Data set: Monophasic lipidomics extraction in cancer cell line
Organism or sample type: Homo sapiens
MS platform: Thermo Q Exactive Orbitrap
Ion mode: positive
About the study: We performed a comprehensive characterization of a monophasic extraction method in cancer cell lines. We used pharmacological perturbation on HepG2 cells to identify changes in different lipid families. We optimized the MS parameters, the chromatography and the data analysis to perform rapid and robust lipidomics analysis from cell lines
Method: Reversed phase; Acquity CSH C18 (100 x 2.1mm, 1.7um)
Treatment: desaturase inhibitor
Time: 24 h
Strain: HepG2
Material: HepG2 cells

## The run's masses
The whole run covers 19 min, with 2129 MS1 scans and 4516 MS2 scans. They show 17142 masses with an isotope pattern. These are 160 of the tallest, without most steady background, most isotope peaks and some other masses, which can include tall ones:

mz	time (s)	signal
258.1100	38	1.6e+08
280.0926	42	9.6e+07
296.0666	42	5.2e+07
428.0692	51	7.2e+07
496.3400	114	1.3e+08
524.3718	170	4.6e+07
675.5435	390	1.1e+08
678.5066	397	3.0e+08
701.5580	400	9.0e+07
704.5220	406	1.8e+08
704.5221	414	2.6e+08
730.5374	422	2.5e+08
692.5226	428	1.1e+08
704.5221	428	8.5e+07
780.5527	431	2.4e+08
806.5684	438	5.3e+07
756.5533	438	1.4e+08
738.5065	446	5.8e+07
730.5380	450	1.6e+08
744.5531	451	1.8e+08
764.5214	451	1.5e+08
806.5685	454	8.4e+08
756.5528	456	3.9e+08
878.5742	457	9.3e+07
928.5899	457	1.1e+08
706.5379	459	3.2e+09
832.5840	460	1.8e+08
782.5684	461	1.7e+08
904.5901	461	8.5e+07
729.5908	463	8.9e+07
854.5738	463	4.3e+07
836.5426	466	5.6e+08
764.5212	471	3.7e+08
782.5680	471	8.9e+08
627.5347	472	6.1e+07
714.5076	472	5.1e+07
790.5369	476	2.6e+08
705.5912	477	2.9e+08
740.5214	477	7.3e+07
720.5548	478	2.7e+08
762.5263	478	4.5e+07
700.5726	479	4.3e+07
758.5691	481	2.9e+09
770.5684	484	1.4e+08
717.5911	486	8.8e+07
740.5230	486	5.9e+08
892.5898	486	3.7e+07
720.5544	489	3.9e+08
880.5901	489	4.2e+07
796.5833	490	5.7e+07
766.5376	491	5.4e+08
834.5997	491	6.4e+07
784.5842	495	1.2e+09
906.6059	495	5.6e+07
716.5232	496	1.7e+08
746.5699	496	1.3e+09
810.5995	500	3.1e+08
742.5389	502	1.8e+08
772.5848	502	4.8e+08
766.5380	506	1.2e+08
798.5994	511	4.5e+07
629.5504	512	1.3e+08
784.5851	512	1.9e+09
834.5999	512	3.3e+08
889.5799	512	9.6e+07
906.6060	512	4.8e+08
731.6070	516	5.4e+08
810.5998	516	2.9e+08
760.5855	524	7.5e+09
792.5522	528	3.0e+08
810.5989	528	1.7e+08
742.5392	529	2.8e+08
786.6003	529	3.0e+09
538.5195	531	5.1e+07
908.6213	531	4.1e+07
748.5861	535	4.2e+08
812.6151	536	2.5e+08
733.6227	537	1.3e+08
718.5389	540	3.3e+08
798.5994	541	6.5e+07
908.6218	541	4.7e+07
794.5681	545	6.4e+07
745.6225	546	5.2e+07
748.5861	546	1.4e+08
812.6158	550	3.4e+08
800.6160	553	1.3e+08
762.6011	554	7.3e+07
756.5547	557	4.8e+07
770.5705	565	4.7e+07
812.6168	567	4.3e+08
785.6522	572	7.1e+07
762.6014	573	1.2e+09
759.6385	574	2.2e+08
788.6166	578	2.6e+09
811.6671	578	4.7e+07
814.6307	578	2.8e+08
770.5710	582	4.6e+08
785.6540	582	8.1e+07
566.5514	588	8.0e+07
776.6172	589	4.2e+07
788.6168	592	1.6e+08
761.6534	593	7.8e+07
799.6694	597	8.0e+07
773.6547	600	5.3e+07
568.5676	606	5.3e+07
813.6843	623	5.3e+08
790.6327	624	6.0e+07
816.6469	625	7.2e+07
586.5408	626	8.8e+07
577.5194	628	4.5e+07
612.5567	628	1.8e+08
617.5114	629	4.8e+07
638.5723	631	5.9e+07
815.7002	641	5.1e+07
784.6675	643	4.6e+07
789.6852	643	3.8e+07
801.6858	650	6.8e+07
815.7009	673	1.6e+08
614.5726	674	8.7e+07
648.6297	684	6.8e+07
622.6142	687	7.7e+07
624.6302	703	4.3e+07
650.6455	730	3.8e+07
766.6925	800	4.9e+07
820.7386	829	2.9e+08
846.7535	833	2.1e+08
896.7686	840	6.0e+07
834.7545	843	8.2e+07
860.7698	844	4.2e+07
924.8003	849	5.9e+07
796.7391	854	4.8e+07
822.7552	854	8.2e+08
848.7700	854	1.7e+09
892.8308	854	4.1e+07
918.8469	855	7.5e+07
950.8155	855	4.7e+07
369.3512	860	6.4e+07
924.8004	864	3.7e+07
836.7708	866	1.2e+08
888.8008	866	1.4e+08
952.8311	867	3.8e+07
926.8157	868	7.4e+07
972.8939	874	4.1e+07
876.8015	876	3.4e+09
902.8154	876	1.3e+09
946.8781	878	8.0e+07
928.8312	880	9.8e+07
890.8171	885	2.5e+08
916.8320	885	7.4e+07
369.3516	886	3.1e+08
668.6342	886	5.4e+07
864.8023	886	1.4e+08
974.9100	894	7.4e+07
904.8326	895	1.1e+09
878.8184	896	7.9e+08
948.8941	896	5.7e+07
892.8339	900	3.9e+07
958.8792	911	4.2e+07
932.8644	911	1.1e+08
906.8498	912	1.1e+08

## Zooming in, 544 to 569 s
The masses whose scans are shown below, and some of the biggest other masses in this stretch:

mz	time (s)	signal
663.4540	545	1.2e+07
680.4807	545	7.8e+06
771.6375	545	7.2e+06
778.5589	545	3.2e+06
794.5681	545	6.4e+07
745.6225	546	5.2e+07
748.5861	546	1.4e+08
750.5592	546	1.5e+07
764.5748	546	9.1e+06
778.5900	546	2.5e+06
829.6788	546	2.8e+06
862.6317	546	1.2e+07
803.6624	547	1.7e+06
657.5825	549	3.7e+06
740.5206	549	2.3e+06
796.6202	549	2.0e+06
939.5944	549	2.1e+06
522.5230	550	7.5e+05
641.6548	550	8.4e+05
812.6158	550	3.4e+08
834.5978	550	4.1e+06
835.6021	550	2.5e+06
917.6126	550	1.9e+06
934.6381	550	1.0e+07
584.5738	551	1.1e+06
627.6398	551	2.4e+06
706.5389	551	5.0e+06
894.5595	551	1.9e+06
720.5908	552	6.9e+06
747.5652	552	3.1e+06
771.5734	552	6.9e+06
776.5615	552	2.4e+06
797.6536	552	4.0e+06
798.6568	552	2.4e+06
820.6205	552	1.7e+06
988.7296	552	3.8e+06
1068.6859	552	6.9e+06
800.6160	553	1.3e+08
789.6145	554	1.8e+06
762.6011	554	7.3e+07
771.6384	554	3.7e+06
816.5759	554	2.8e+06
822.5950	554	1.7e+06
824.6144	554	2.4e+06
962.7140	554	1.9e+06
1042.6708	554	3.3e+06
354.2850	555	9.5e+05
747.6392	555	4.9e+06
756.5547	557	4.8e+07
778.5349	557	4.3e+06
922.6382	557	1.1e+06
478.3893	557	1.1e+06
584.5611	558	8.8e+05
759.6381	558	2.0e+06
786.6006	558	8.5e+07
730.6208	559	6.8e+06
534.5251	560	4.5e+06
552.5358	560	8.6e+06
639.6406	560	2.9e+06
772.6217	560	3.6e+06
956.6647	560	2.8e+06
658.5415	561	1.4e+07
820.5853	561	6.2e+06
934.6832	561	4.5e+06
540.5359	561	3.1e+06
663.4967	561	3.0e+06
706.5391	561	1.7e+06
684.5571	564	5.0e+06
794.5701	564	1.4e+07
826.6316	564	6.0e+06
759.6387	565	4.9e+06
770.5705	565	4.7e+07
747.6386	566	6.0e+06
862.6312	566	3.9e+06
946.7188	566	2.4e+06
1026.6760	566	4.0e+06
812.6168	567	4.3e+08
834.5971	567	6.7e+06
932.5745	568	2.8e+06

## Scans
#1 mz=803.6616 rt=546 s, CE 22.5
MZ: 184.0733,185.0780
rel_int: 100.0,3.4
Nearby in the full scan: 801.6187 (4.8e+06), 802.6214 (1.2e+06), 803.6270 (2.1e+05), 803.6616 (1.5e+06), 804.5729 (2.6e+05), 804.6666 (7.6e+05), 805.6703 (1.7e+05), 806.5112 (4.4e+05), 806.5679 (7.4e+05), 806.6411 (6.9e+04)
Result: Best ion formula, uncertain: C45H92N2O7P+.
Peak assignments:
184.0733 C5H15NO4P+

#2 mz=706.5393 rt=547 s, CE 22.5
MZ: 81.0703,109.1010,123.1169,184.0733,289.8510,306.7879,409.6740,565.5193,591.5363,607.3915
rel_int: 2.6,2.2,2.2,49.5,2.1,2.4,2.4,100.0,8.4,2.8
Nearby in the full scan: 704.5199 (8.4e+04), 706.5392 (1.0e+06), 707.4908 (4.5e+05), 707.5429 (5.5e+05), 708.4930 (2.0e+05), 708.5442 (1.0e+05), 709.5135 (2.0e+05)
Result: Losses from the precursor: C2H8NO4P to 565.5193. Candidate ion formulas, none certain: C38H77NO8P+, score 0.75; C45H72NO5+, score 0.20. If right, neutral C38H76NO8P, [M+H]+. Under C38H77NO8P+: fragments: 565.5193 C36H69O4+, 184.0733 C5H15NO4P+.

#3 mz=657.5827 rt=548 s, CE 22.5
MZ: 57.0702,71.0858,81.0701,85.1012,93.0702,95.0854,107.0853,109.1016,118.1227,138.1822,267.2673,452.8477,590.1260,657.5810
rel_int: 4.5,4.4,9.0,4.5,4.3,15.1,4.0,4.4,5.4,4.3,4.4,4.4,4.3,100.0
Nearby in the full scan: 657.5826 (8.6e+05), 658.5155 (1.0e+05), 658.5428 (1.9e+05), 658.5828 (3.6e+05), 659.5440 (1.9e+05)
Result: Small ions: 118.1227 C6H16NO+, 109.1016 C8H13+, 107.0853 C8H11+, 95.0854 C7H11+, 93.0702 C7H9+, 85.1012 C6H13+, 81.0701 C6H9+, 71.0858 C5H11+, 57.0702 C4H9+.

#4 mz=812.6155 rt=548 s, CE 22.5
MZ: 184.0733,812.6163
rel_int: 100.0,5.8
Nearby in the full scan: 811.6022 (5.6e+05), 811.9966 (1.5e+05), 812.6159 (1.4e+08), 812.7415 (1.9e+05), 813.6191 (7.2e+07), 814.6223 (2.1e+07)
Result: Ion C46H87NO8P+, likely [M+H]+ of C46H86NO8P; structure open.
Peak assignments:
184.0733 C5H15NO4P+
812.6163 C46H87NO8P+ (precursor)

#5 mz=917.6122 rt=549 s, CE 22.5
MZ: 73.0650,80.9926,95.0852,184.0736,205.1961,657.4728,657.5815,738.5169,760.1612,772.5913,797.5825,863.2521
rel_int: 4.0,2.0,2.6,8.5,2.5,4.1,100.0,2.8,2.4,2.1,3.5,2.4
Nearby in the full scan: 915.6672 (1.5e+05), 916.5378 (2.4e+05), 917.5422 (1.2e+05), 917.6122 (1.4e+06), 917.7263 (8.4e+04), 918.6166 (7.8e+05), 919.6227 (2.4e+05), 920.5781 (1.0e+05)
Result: Ion C49H90O13P+, likely [M+H]+ of C49H89O13P; structure open. Class: Glycerophospholipids.
Peak assignments:
657.4728 C33H70O10P+
657.5815 C43H77O4+

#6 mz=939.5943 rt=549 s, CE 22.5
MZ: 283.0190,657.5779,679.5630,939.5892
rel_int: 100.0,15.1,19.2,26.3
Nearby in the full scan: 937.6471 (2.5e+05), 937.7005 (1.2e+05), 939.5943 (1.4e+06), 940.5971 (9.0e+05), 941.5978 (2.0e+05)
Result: Appears at about the same time as scan 5, and the two masses fit one molecule, C49H89O13P, as [M+H]+ there and [M+Na]+ here. A weak lead: PI 40:3, C49H89O13P, [M+Na]+.
Peak assignments:
283.0190 C6H13NaO9P+
939.5892 C49H89NaO13P+ (precursor)

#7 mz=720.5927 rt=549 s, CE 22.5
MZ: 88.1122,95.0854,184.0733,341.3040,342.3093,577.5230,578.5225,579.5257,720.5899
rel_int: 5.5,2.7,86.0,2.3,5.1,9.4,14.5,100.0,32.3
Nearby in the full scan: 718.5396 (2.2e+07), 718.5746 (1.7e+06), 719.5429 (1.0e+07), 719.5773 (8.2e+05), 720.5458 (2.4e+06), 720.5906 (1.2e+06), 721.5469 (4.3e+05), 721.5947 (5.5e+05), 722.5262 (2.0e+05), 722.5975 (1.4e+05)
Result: Ion C40H83NO7P+, likely [M+H]+ of C40H82NO7P; structure open. The spectrum may be mixed.
Peak assignments:
88.1122 C5H14N+
184.0733 C5H15NO4P+
720.5899 C40H83NO7P+ (precursor)

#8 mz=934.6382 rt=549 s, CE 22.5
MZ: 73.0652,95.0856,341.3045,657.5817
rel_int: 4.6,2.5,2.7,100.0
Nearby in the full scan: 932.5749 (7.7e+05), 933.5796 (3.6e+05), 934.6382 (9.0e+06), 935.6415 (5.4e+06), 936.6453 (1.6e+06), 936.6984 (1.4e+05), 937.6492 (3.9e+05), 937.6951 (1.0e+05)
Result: Appears at about the same time as scan 6, and together they fit one molecule, C49H89O13P, as [M+Na]+ there and [M+NH4]+ here. PI 40:3, C49H89O13P, [M+NH4]+; phosphatidylinositol by its class-specific fragments. Only the total of carbons and double bonds is known.
Peak assignments:
73.0652 C4H9O+
657.5817 C43H77O4+

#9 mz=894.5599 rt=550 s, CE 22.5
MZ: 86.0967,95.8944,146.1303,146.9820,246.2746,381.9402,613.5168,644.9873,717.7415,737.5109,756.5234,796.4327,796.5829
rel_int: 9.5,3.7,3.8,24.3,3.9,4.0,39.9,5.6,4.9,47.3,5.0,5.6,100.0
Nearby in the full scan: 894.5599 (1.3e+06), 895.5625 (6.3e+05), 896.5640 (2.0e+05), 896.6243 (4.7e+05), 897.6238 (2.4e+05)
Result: Losses from the precursor: H3PO4 to 796.5829. Small ions: 86.0967 C5H12N+.

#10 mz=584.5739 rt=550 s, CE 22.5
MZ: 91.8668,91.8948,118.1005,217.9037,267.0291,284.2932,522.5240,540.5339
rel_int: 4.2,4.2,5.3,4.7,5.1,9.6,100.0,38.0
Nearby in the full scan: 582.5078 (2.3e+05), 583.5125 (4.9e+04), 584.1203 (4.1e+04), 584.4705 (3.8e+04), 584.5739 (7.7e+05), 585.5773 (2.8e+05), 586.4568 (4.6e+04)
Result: Likely inorganic or metal-containing ion.

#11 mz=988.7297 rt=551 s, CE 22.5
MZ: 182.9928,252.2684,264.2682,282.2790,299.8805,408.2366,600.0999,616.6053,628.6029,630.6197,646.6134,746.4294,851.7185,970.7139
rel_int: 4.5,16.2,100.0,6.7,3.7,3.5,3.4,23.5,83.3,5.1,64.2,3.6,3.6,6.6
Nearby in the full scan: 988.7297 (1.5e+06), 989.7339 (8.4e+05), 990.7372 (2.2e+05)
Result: A weak lead: Hex2Cer 42:2;O3, C54H101NO14, [M+H]+.
Peak assignments:
252.2684 C17H34N+
264.2682 C18H34N+
282.2790 C18H36NO+
616.6053 C41H78NO2+
628.6029 C42H78NO2+
630.6197 C42H80NO2+
646.6134 C42H80NO3+
970.7139 C54H100NO13+

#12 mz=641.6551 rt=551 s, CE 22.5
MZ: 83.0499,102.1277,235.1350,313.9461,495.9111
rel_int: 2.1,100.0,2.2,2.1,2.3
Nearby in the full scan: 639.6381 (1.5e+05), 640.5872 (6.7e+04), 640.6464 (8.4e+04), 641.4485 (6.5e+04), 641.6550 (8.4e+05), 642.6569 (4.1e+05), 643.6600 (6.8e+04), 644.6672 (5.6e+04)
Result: Small ions: 102.1277 C6H16N+. Candidate ion formulas, none certain: C40H85N2O3+, score 0.84.

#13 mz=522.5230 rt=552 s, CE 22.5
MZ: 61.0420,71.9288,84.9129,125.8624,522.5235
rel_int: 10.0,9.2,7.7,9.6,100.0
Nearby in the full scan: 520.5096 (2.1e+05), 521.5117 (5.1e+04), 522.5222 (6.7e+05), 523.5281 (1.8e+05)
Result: Likely inorganic or metal-containing ion.

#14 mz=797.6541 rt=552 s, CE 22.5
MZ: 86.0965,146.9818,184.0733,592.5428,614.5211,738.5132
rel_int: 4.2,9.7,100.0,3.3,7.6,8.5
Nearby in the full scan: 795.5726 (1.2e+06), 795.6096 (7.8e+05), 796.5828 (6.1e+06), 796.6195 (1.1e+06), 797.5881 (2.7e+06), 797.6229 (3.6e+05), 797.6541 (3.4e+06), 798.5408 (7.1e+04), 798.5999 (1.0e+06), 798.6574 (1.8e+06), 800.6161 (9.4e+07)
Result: [M+H]+ of SM 41:3;O2, C46H89N2O6P.
Peak assignments:
86.0965 C5H12N+
184.0733 C5H15NO4P+

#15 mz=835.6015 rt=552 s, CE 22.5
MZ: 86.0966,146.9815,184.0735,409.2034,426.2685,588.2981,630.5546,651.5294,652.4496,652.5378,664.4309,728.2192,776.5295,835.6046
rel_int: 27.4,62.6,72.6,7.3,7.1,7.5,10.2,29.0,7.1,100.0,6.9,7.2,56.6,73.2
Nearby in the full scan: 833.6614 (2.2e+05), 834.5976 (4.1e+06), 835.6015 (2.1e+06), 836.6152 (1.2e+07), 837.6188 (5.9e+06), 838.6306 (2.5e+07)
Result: Losses from the precursor: C3H9N to 776.5295. Small ions: 86.0966 C5H12N+.

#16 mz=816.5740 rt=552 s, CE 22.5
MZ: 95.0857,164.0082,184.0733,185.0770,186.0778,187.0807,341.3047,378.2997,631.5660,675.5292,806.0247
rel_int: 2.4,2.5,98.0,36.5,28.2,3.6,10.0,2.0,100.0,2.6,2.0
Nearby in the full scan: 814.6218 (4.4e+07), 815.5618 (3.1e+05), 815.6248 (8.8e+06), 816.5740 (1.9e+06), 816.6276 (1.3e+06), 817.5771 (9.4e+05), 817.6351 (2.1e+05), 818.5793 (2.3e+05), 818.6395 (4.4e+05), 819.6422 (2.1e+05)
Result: phosphatidylserine; PS 38:2; C44H82NO10P; [M+H]+.
Peak assignments:
341.3047 C21H41O3+
631.5660 C41H75O4+

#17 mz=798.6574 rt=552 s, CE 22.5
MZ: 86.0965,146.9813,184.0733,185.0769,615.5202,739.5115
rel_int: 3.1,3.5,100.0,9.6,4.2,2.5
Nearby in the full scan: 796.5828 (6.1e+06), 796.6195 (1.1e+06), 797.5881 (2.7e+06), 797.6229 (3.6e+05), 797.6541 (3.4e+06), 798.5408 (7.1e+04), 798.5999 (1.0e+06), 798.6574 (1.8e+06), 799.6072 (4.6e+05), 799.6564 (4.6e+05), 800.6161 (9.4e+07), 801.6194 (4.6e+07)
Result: [M+H]+ of SM 41:3;O2, C46H89N2O6P. What was isolated is the M+1 isotope of that ion.

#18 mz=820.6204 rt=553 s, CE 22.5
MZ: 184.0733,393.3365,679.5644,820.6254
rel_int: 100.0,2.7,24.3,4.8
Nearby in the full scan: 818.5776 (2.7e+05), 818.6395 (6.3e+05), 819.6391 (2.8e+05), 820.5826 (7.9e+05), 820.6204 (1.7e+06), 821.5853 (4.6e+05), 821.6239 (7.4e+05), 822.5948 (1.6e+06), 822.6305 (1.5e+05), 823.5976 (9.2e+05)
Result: ether phosphatidylcholine; PC O-40:6; C48H86NO7P; [M+H]+.
Peak assignments:
184.0733 C5H15NO4P+
820.6254 C48H87NO7P+ (precursor)

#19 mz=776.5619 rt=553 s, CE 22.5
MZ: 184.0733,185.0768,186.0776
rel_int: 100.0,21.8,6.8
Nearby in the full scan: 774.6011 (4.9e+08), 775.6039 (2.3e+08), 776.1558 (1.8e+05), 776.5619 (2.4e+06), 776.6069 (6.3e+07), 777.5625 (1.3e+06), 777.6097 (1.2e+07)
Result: Ion formula C45H79NO7P+; adduct and structure open.
Peak assignments:
184.0733 C5H15NO4P+

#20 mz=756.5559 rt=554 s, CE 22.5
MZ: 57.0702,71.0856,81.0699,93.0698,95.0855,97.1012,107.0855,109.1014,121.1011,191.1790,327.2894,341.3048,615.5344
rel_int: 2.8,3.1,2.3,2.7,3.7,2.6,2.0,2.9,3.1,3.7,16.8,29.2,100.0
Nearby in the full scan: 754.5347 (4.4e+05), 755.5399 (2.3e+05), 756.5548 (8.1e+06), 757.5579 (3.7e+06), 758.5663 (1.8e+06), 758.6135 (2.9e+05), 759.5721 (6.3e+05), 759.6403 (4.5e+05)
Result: PE 37:3, C42H78NO8P, [M+H]+; phosphatidylethanolamine by its class-specific fragments.
Peak assignments:
327.2894 C20H39O3+
341.3048 C21H41O3+
615.5344 C40H71O4+

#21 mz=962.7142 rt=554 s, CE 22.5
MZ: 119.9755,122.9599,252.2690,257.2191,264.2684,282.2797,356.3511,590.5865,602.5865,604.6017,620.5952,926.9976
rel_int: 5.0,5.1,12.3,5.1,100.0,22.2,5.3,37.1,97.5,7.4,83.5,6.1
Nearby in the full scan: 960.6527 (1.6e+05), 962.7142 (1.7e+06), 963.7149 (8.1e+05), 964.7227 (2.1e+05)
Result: Likely the lipid Hex2Cer 40:1;O3 (C52H99NO14, [M+H]+).
Peak assignments:
252.2690 C17H34N+
264.2684 C18H34N+
282.2797 C18H36NO+
356.3511 C22H46NO2+
590.5865 C39H76NO2+
602.5865 C40H76NO2+
604.6017 C40H78NO2+
620.5952 C40H78NO3+

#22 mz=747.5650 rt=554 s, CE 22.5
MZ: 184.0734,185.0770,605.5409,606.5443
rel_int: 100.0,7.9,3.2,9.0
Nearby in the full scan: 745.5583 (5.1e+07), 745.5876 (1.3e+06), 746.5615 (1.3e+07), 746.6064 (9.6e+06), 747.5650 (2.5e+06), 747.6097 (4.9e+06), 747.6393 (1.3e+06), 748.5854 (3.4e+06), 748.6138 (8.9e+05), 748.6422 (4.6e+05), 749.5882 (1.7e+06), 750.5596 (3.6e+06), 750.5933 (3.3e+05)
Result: Candidate ion formulas, none certain: C40H80N2O8P+, score 0.51. If right, neutral C40H79N2O8P, [M+H]+. Under C40H80N2O8P+: assigned ions: 606.5443 C38H72NO4+, 184.0734 C5H15NO4P+. The spectrum may be mixed.

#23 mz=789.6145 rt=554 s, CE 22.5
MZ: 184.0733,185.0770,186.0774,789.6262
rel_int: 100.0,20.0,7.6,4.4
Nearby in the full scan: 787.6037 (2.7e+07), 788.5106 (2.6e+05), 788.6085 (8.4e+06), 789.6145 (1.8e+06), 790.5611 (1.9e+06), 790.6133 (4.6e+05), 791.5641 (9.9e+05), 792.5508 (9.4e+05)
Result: Best ion formula, uncertain: C43H86N2O8P+. This ion alone may not settle the call.
Peak assignments:
184.0733 C5H15NO4P+

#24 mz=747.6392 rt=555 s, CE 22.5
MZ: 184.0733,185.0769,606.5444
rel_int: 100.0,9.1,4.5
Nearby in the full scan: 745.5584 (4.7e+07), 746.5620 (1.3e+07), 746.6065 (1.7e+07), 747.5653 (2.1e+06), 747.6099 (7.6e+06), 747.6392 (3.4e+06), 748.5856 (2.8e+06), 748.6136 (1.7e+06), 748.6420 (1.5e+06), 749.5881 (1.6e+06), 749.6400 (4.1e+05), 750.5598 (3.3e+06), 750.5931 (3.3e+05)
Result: Ion C42H88N2O6P+, likely [M+H]+ of C42H87N2O6P; structure open.
Peak assignments:
184.0733 C5H15NO4P+

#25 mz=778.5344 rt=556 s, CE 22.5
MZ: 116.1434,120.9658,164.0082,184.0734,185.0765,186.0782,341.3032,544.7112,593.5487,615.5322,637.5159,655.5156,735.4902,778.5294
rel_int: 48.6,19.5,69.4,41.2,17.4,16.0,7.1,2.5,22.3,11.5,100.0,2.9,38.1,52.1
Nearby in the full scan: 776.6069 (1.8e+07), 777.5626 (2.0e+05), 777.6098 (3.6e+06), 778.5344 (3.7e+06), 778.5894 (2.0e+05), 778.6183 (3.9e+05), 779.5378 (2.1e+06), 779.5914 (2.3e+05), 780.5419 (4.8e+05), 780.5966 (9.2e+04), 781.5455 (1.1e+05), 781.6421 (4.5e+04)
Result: Losses from the precursor: C2H8NO4P to 637.5159. Small ions: 116.1434 C7H18N+.

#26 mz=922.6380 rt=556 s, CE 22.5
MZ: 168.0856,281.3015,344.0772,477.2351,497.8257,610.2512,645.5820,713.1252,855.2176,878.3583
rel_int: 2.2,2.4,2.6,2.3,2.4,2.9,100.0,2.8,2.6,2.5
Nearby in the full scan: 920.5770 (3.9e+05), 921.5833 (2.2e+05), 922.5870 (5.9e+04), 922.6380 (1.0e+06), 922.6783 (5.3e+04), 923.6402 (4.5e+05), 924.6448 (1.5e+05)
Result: phosphatidylinositol; PI 39:2; C48H89O13P; [M+NH4]+.
Peak assignments:
645.5820 C42H77O4+

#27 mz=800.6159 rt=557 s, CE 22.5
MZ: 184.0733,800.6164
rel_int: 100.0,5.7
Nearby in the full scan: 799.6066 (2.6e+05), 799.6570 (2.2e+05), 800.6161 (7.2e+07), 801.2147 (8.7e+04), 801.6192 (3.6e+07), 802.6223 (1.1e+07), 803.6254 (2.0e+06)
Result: Best ion formula, uncertain: C45H87NO8P+.
Peak assignments:
184.0733 C5H15NO4P+
800.6164 C45H87NO8P+ (precursor)

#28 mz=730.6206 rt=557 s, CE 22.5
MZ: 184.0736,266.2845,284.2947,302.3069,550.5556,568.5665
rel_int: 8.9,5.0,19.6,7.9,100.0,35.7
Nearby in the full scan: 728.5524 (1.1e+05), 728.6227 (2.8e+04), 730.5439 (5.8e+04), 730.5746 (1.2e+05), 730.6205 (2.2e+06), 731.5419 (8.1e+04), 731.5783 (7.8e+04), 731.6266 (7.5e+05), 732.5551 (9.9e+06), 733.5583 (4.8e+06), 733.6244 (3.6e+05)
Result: Likely the lipid HexCer 36:0;O2 (C42H83NO8, [M+H]+).
Peak assignments:
266.2845 C18H36N+
284.2947 C18H38NO+
302.3069 C18H40NO2+
550.5556 C36H72NO2+
568.5665 C36H74NO3+

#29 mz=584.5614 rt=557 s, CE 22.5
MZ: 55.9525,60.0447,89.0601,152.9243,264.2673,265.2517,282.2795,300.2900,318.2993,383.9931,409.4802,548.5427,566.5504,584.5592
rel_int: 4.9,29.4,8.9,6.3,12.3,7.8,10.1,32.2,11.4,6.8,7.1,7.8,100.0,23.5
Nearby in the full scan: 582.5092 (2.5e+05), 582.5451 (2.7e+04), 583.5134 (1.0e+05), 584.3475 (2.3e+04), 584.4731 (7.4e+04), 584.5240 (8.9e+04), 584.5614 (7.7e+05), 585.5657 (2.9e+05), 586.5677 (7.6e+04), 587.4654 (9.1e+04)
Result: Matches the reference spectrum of Cer 36:0;O3: C36H73NO4, ion [M+H]+. Sum composition; the individual chains are not resolved.
Peak assignments:
60.0447 C2H6NO+
264.2673 C18H34N+
265.2517 C18H33O+
282.2795 C18H36NO+
300.2900 C18H38NO2+
318.2993 C18H40NO3+
548.5427 C36H70NO2+
566.5504 C36H72NO3+
584.5592 C36H74NO4+ (precursor)

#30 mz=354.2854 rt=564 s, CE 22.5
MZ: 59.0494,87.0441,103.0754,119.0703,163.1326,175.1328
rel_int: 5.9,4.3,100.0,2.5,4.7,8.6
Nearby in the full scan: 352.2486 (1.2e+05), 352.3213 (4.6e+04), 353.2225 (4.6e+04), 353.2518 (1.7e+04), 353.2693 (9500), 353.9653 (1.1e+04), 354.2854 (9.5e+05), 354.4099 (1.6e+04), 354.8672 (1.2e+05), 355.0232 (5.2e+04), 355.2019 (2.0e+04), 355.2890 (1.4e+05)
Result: Ion C17H40NO6+, likely [M+NH4]+ of C17H36O6; structure open.
Peak assignments:
59.0494 C3H7O+
87.0441 C4H7O2+
103.0754 C5H11O2+
163.1326 C8H19O3+
175.1328 C9H19O3+
Possible structures for C17H36O6 [M+NH4]+ (probability):
CCCCOCCOCCOCOCCOCCOCCCC, p=24%
not listed, p=76%

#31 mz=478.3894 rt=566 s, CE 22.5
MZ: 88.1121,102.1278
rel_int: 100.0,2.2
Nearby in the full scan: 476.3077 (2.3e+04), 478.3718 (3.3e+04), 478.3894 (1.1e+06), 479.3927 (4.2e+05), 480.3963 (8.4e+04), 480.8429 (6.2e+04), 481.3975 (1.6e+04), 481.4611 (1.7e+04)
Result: Ion formula C29H52NO4+; adduct and structure open.
Peak assignments:
88.1121 C5H14N+

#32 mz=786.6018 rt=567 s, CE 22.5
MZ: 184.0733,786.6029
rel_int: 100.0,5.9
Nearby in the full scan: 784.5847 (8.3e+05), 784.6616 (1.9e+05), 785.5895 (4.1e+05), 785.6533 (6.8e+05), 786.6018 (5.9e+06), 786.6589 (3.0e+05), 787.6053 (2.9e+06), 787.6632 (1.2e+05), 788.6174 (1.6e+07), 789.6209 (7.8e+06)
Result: Ion formula C44H85NO8P+; adduct and structure open.
Peak assignments:
184.0733 C5H15NO4P+
786.6029 C44H85NO8P+ (precursor)

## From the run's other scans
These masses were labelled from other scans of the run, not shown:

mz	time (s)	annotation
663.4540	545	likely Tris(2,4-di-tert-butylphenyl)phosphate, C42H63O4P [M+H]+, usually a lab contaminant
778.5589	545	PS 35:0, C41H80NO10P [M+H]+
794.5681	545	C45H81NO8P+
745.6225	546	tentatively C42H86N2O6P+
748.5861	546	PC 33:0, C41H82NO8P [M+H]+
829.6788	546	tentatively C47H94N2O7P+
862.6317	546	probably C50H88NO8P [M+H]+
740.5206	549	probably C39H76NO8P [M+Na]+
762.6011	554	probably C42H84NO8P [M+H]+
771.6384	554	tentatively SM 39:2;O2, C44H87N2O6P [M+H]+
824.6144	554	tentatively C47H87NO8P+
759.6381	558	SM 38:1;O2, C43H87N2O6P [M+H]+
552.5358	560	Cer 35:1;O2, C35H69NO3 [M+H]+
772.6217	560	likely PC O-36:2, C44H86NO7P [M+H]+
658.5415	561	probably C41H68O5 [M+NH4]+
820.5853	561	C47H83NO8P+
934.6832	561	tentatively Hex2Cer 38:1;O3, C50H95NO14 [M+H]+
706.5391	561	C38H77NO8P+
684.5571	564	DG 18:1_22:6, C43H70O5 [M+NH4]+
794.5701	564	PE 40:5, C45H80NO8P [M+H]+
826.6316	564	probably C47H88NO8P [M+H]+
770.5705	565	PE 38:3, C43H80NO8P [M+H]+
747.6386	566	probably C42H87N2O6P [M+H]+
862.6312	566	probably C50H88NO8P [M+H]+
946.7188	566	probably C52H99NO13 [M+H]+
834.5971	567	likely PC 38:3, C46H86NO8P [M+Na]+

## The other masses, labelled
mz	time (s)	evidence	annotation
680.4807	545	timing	probably [M+NH4]+ of the molecule that gives 663.4540 (likely Tris(2,4-di-tert-butylphenyl)phosphate), usually a lab contaminant
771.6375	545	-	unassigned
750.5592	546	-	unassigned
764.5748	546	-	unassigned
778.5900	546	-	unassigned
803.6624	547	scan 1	tentatively C45H92N2O7P+
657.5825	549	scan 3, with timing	probably an in-source fragment of the molecule that gives 934.6381 (PI 40:3)
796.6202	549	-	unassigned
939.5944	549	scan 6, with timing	probably [M+Na]+ of the molecule that gives 934.6381 (PI 40:3)
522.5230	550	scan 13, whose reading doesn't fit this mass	unassigned
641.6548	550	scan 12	unassigned
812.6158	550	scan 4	probably C46H86NO8P [M+H]+
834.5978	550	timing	probably [M+Na]+ of the molecule that gives 812.6158 (C46H86NO8P)
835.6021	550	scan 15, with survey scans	probably an isotope peak of 834.5978
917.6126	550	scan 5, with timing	probably [M+H]+ of the molecule that gives 934.6381 (PI 40:3)
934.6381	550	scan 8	PI 40:3, C49H89O13P [M+NH4]+
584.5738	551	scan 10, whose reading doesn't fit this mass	unassigned
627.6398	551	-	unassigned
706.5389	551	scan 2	unassigned
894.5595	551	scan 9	unassigned
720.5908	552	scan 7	probably C40H82NO7P [M+H]+ (the spectrum may be mixed)
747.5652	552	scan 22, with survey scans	probably an isotope peak of 744.5552
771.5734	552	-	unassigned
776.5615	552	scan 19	C45H79NO7P+
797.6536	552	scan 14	SM 41:3;O2, C46H89N2O6P [M+H]+
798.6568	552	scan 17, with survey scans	probably an isotope peak of 797.6536
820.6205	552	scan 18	PC O-40:6, C48H86NO7P [M+H]+
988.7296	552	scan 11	tentatively Hex2Cer 42:2;O3, C54H101NO14 [M+H]+
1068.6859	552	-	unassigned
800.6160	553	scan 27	tentatively C45H87NO8P+
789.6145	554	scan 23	tentatively C43H86N2O8P+
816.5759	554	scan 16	PS 38:2, C44H82NO10P [M+H]+
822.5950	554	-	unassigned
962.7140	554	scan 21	likely Hex2Cer 40:1;O3, C52H99NO14 [M+H]+
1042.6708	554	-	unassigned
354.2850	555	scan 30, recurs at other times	probably C17H36O6 [M+NH4]+ (perhaps background, or a peak's tail)
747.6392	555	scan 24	probably C42H87N2O6P [M+H]+
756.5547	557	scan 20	PE 37:3, C42H78NO8P [M+H]+
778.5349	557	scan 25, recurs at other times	unassigned (perhaps background, or a peak's tail)
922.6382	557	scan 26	PI 39:2, C48H89O13P [M+NH4]+
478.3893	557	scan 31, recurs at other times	C29H52NO4+ (perhaps background, or a peak's tail)
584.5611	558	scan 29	putatively Cer 36:0;O3, C36H73NO4 [M+H]+
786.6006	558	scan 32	C44H85NO8P+
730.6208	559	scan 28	likely HexCer 36:0;O2, C42H83NO8 [M+H]+
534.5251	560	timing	probably [M+H-H2O]+ of the molecule that gives 552.5358 (Cer 35:1;O2)
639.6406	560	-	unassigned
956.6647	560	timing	probably [M+Na]+ of the molecule that gives 934.6832 (tentatively Hex2Cer 38:1;O3)
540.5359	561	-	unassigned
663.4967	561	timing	probably [M+Na]+ of the molecule that gives 658.5415 (C41H68O5)
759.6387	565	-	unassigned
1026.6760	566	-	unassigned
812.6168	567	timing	probably [M+H]+ of the molecule that gives 834.5971 (likely PC 38:3)
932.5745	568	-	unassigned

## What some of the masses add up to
- At 545 s, 2 masses probably come from one molecule, likely Tris(2,4-di-tert-butylphenyl)phosphate (C42H63O4P), usually a lab contaminant: 663.4540 [M+H]+ and 680.4807 [M+NH4]+.
- At 550 s, 4 masses probably come from one molecule, PI 40:3 (C49H89O13P): 934.6381 [M+NH4]+, 917.6126 [M+H]+, 939.5944 [M+Na]+ and 657.5825 fragment.
- At 550 s, 2 masses probably come from one molecule, C46H86NO8P: 812.6158 [M+H]+ and 834.5978 [M+Na]+.
- At 560 s, 2 masses probably come from one molecule, Cer 35:1;O2 (C35H69NO3): 552.5358 [M+H]+ and 534.5251 [M+H-H2O]+.
- At 561 s, 2 masses probably come from one molecule, tentatively Hex2Cer 38:1;O3 (C50H95NO14): 934.6832 [M+H]+ and 956.6647 [M+Na]+.
- At 561 s, 2 masses probably come from one molecule, C41H68O5: 658.5415 [M+NH4]+ and 663.4967 [M+Na]+.
- At 567 s, 2 masses probably come from one molecule, likely PC 38:3 (C46H86NO8P): 834.5971 [M+Na]+ and 812.6168 [M+H]+.